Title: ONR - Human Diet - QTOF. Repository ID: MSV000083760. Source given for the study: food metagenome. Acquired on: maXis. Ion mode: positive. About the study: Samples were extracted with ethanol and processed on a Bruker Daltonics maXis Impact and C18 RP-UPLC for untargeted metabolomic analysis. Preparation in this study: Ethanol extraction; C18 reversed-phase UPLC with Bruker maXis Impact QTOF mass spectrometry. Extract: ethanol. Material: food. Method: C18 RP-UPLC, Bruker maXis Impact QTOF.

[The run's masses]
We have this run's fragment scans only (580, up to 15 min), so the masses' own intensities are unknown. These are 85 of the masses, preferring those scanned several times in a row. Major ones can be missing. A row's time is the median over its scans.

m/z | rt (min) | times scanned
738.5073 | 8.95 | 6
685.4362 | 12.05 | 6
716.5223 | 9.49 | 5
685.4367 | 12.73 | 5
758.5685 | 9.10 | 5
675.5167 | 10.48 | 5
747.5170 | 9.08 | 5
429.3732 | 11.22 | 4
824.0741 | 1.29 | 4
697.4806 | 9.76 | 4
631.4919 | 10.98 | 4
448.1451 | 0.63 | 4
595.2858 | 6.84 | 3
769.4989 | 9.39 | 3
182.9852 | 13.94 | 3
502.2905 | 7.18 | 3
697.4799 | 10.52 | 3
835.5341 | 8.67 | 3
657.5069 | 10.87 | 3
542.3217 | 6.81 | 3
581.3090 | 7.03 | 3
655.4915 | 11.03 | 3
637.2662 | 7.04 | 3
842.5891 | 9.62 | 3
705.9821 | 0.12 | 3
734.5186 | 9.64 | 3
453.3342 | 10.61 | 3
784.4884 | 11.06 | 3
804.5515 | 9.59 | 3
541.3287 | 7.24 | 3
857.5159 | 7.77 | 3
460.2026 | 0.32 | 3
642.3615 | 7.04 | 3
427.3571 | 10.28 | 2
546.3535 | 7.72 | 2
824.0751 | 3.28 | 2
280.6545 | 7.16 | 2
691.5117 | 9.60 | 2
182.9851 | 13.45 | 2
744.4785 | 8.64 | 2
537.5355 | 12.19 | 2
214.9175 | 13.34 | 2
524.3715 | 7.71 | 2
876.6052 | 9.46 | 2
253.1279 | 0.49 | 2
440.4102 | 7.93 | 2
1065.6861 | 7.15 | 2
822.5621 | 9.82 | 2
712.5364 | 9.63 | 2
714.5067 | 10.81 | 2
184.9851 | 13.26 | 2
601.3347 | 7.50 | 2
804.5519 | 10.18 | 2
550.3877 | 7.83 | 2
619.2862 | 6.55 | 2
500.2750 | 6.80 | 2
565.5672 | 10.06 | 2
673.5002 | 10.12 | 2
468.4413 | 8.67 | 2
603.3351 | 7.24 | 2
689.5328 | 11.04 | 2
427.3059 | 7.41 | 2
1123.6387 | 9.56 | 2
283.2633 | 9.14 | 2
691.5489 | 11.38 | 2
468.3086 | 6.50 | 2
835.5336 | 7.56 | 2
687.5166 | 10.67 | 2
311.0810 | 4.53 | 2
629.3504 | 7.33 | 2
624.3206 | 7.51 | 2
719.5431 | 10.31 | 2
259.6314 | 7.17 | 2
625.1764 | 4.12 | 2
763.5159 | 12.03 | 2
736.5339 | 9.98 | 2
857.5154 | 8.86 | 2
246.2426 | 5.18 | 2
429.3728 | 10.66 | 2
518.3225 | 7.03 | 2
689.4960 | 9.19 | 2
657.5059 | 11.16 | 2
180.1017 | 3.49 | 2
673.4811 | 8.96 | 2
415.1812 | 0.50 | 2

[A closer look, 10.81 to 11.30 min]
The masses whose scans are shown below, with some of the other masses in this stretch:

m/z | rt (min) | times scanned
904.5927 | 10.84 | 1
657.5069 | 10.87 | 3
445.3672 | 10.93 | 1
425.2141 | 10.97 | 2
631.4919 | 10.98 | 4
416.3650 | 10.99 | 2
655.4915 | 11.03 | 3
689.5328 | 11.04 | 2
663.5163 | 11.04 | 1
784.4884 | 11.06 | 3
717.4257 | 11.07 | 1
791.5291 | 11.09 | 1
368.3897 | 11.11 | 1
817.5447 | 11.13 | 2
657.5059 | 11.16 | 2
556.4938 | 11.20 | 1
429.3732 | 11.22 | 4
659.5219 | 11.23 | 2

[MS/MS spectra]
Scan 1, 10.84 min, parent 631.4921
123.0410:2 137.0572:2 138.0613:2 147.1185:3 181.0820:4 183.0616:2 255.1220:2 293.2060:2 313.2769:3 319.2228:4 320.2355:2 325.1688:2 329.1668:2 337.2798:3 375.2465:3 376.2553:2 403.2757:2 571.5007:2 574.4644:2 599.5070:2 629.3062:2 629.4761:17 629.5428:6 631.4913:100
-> The ion is C37H68NaO6+. This scan alone may not settle the call.

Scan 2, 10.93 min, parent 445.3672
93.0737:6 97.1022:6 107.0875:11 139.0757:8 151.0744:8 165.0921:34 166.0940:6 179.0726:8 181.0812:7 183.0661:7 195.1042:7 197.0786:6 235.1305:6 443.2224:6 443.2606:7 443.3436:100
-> Best ion formula, uncertain: C29H49O3+. This spectrum alone may not be enough to confirm it. Some main peaks are unassigned, so the spectrum may be mixed.

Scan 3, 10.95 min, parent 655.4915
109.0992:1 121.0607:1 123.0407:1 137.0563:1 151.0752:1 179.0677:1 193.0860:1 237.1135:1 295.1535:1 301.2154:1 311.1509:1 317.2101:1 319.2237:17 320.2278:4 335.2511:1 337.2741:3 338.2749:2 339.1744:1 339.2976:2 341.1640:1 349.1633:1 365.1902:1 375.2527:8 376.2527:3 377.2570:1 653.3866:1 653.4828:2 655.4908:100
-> Likely formula C39H68O6 ([M+Na]+, ion C39H68NaO6+).
Peaks: 655.4908 = C39H68NaO6+ (precursor); 375.2527 = C23H35O4+; 337.2741 = C21H37O3+; 319.2237 = C18H32NaO3+; 317.2101 = C20H29O3+; 301.2154 = C20H29O2+; 295.1535 = C16H23O5+; 193.0860 = C11H13O3+; 179.0677 = C8H12NaO3+; 123.0407 = C5H8NaO2+

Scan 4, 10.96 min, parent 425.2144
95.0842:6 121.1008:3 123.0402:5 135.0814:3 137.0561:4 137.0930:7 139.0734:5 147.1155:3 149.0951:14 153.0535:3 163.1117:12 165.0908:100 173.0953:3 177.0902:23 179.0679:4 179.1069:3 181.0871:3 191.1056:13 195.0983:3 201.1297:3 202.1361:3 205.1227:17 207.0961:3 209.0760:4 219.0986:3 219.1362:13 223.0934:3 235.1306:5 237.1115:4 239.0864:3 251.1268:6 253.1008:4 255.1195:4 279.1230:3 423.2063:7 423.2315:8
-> Best ion formula, uncertain: C20H34NaO8+. This spectrum alone may not be enough to confirm it.
Peaks: 255.1195 = C11H20NaO5+; 251.1268 = C14H19O4+; 235.1306 = C12H20NaO3+; 219.1362 = C12H20NaO2+; 205.1227 = C13H17O2+; 191.1056 = C12H15O2+; 179.0679 = C8H12NaO3+; 177.0902 = C11H13O2+; 165.0908 = C10H13O2+; 163.1117 = C11H15O+; 149.0951 = C10H13O+; 139.0734 = C6H12NaO2+; 137.0930 = C7H14NaO+

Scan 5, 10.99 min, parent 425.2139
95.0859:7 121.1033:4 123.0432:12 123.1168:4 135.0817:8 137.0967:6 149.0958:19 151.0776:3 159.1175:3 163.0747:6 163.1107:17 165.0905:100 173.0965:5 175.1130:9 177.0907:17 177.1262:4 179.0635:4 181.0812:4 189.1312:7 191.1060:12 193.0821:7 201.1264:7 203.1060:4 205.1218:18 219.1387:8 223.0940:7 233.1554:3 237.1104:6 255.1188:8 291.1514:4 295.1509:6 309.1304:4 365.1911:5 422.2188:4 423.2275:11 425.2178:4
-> Low-mass fragments fit 149.0958 C10H13O+, 95.0859 C7H11+. No formula scored well. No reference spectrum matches.

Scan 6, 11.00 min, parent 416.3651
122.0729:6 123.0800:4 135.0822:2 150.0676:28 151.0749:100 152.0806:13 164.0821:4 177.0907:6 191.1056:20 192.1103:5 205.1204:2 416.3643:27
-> Formula candidates: C24H51NO2P+ 0.11. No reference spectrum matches.

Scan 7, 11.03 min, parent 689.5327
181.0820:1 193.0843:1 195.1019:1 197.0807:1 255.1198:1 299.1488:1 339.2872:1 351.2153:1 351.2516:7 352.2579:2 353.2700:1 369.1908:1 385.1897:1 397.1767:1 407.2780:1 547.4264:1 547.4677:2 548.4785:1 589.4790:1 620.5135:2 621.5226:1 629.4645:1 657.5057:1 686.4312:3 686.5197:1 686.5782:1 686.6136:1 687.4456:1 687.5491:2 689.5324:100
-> Best ion formula, uncertain: C40H74NaO7+.
Peaks: 689.5324 = C40H74NaO7+ (precursor); 657.5057 = C39H70NaO6+ (loss of CH4O); 589.4790 = C35H66NaO5+; 547.4677 = C33H64NaO4+; 407.2780 = C24H39O5+; 351.2516 = C21H35O4+; 351.2153 = C20H31O5+; 339.2872 = C19H40NaO3+; 299.1488 = C15H23O6+; 255.1198 = C11H20NaO5+; 197.0807 = C10H13O4+; 195.1019 = C11H15O3+; 193.0843 = C9H14NaO3+

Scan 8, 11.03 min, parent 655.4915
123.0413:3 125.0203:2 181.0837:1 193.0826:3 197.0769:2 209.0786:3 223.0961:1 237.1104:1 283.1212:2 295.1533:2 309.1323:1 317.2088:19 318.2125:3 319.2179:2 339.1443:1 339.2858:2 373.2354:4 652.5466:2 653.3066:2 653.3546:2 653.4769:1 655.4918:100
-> Best ion formula, uncertain: C39H68NaO6+.
Peaks: 655.4918 = C39H68NaO6+ (precursor); 373.2354 = C21H34NaO4+; 339.2858 = C19H40NaO3+; 317.2088 = C18H30NaO3+; 309.1323 = C16H21O6+; 295.1533 = C16H23O5+; 237.1104 = C11H18NaO4+; 223.0961 = C12H15O4+; 209.0786 = C9H14NaO4+; 193.0826 = C9H14NaO3+; 181.0837 = C8H14NaO3+; 125.0203 = C4H6NaO3+; 123.0413 = C5H8NaO2+

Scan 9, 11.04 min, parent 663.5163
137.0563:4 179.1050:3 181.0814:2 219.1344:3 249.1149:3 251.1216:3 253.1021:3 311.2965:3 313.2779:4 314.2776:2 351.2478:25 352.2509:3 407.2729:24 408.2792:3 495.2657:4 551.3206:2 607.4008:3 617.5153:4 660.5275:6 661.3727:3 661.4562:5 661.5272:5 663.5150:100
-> Best ion formula, uncertain: C38H72NaO7+. This ion alone may not settle the call.

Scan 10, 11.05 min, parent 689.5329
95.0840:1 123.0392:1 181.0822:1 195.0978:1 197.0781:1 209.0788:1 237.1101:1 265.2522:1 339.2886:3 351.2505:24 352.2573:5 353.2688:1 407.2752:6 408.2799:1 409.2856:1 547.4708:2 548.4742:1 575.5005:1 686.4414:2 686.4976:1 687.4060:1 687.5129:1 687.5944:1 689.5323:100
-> Best ion formula, uncertain: C40H74NaO7+.
Peaks: 689.5323 = C40H74NaO7+ (precursor); 407.2752 = C22H40NaO5+; 351.2505 = C19H36NaO4+; 339.2886 = C21H39O3+

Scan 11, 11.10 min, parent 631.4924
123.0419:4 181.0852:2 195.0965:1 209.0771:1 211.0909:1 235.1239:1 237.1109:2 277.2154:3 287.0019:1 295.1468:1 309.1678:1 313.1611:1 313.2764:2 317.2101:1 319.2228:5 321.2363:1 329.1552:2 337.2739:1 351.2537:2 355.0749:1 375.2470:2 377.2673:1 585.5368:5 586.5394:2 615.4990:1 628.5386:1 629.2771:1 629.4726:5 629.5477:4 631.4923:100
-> The ion is C37H68NaO6+. This scan alone may not settle the call.

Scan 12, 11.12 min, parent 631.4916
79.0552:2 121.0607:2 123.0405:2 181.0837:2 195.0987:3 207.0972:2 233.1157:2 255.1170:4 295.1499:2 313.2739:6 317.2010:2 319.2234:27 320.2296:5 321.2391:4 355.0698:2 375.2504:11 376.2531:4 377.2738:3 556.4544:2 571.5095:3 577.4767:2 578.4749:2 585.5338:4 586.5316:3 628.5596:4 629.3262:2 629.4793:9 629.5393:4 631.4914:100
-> Best ion formula, uncertain: C37H68NaO6+.
Peaks: 631.4914 = C37H68NaO6+ (precursor); 375.2504 = C21H36NaO4+; 321.2391 = C18H34NaO3+; 319.2234 = C18H32NaO3+; 313.2739 = C19H37O3+; 195.0987 = C9H16NaO3+; 181.0837 = C8H14NaO3+

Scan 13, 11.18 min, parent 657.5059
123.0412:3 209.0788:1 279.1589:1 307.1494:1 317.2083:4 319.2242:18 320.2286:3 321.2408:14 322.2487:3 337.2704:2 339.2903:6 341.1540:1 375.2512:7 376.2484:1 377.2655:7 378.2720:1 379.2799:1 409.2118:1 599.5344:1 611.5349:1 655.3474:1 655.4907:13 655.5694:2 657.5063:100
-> Likely formula C39H70O6 ([M+Na]+, ion C39H70NaO6+).
Peaks: 657.5063 = C39H70NaO6+ (precursor); 377.2655 = C21H38NaO4+; 375.2512 = C21H36NaO4+; 339.2903 = C21H39O3+; 337.2704 = C19H38NaO3+; 321.2408 = C18H34NaO3+; 319.2242 = C18H32NaO3+; 317.2083 = C18H30NaO3+; 279.1589 = C16H23O4+; 209.0788 = C9H14NaO4+; 123.0412 = C5H8NaO2+

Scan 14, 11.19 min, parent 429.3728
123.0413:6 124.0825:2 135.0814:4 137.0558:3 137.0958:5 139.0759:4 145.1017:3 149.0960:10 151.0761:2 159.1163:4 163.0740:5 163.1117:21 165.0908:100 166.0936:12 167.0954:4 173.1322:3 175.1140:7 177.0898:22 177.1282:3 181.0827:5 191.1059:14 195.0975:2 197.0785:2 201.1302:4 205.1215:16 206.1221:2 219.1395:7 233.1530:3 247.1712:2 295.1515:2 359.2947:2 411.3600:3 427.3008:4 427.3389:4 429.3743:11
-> Likely formula C29H48O2 ([M+H]+, ion C29H49O2+).
Peaks: 429.3743 = C29H49O2+ (precursor); 205.1215 = C13H17O2+; 191.1059 = C12H15O2+; 165.0908 = C10H13O2+; 163.1117 = C11H15O+; 149.0960 = C10H13O+; 139.0759 = C8H11O2+; 137.0958 = C9H13O+

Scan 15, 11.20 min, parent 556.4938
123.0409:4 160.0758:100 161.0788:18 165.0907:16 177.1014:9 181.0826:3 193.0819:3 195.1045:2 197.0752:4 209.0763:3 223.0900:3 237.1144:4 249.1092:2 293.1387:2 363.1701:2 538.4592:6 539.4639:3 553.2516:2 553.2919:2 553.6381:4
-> Best ion formula, uncertain: C33H66NO5+.
Peaks: 165.0907 = C10H13O2+; 160.0758 = C10H10NO+

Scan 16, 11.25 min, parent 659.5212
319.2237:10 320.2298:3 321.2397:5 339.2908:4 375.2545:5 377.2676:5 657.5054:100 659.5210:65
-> The ion is C39H72NaO6+.

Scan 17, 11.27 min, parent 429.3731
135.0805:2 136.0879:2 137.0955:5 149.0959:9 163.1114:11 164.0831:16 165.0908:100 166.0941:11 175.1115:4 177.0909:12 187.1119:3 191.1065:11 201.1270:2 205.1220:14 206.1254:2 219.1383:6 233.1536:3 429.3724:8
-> Likely formula C29H48O2 ([M+H]+, ion C29H49O2+).
Peaks: 429.3724 = C29H49O2+ (precursor); 219.1383 = C14H19O2+; 205.1220 = C13H17O2+; 191.1065 = C12H15O2+; 177.0909 = C11H13O2+; 165.0908 = C10H13O2+; 164.0831 = C10H12O2+•; 163.1114 = C11H15O+; 149.0959 = C10H13O+; 137.0955 = C9H13O+

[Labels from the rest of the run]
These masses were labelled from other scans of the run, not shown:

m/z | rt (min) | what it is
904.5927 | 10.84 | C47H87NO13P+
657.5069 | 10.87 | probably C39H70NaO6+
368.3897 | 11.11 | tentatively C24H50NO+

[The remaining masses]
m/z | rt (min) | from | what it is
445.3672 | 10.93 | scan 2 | tentatively C29H49O3+ (the spectrum may be mixed)
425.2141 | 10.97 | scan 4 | tentatively C20H34NaO8+
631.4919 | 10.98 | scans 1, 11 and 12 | probably C37H68NaO6+
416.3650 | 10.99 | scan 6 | unassigned
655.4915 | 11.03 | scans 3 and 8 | probably C39H68O6 [M+Na]+
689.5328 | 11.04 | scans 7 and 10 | tentatively C40H74NaO7+
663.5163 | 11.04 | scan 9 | tentatively C38H72NaO7+
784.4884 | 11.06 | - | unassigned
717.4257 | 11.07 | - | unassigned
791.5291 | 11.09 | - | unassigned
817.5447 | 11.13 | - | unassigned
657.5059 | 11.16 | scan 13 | probably C39H70O6 [M+Na]+
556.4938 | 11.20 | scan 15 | tentatively C33H66NO5+
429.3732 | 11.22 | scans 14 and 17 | probably C29H48O2 [M+H]+
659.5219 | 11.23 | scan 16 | probably C39H72NaO6+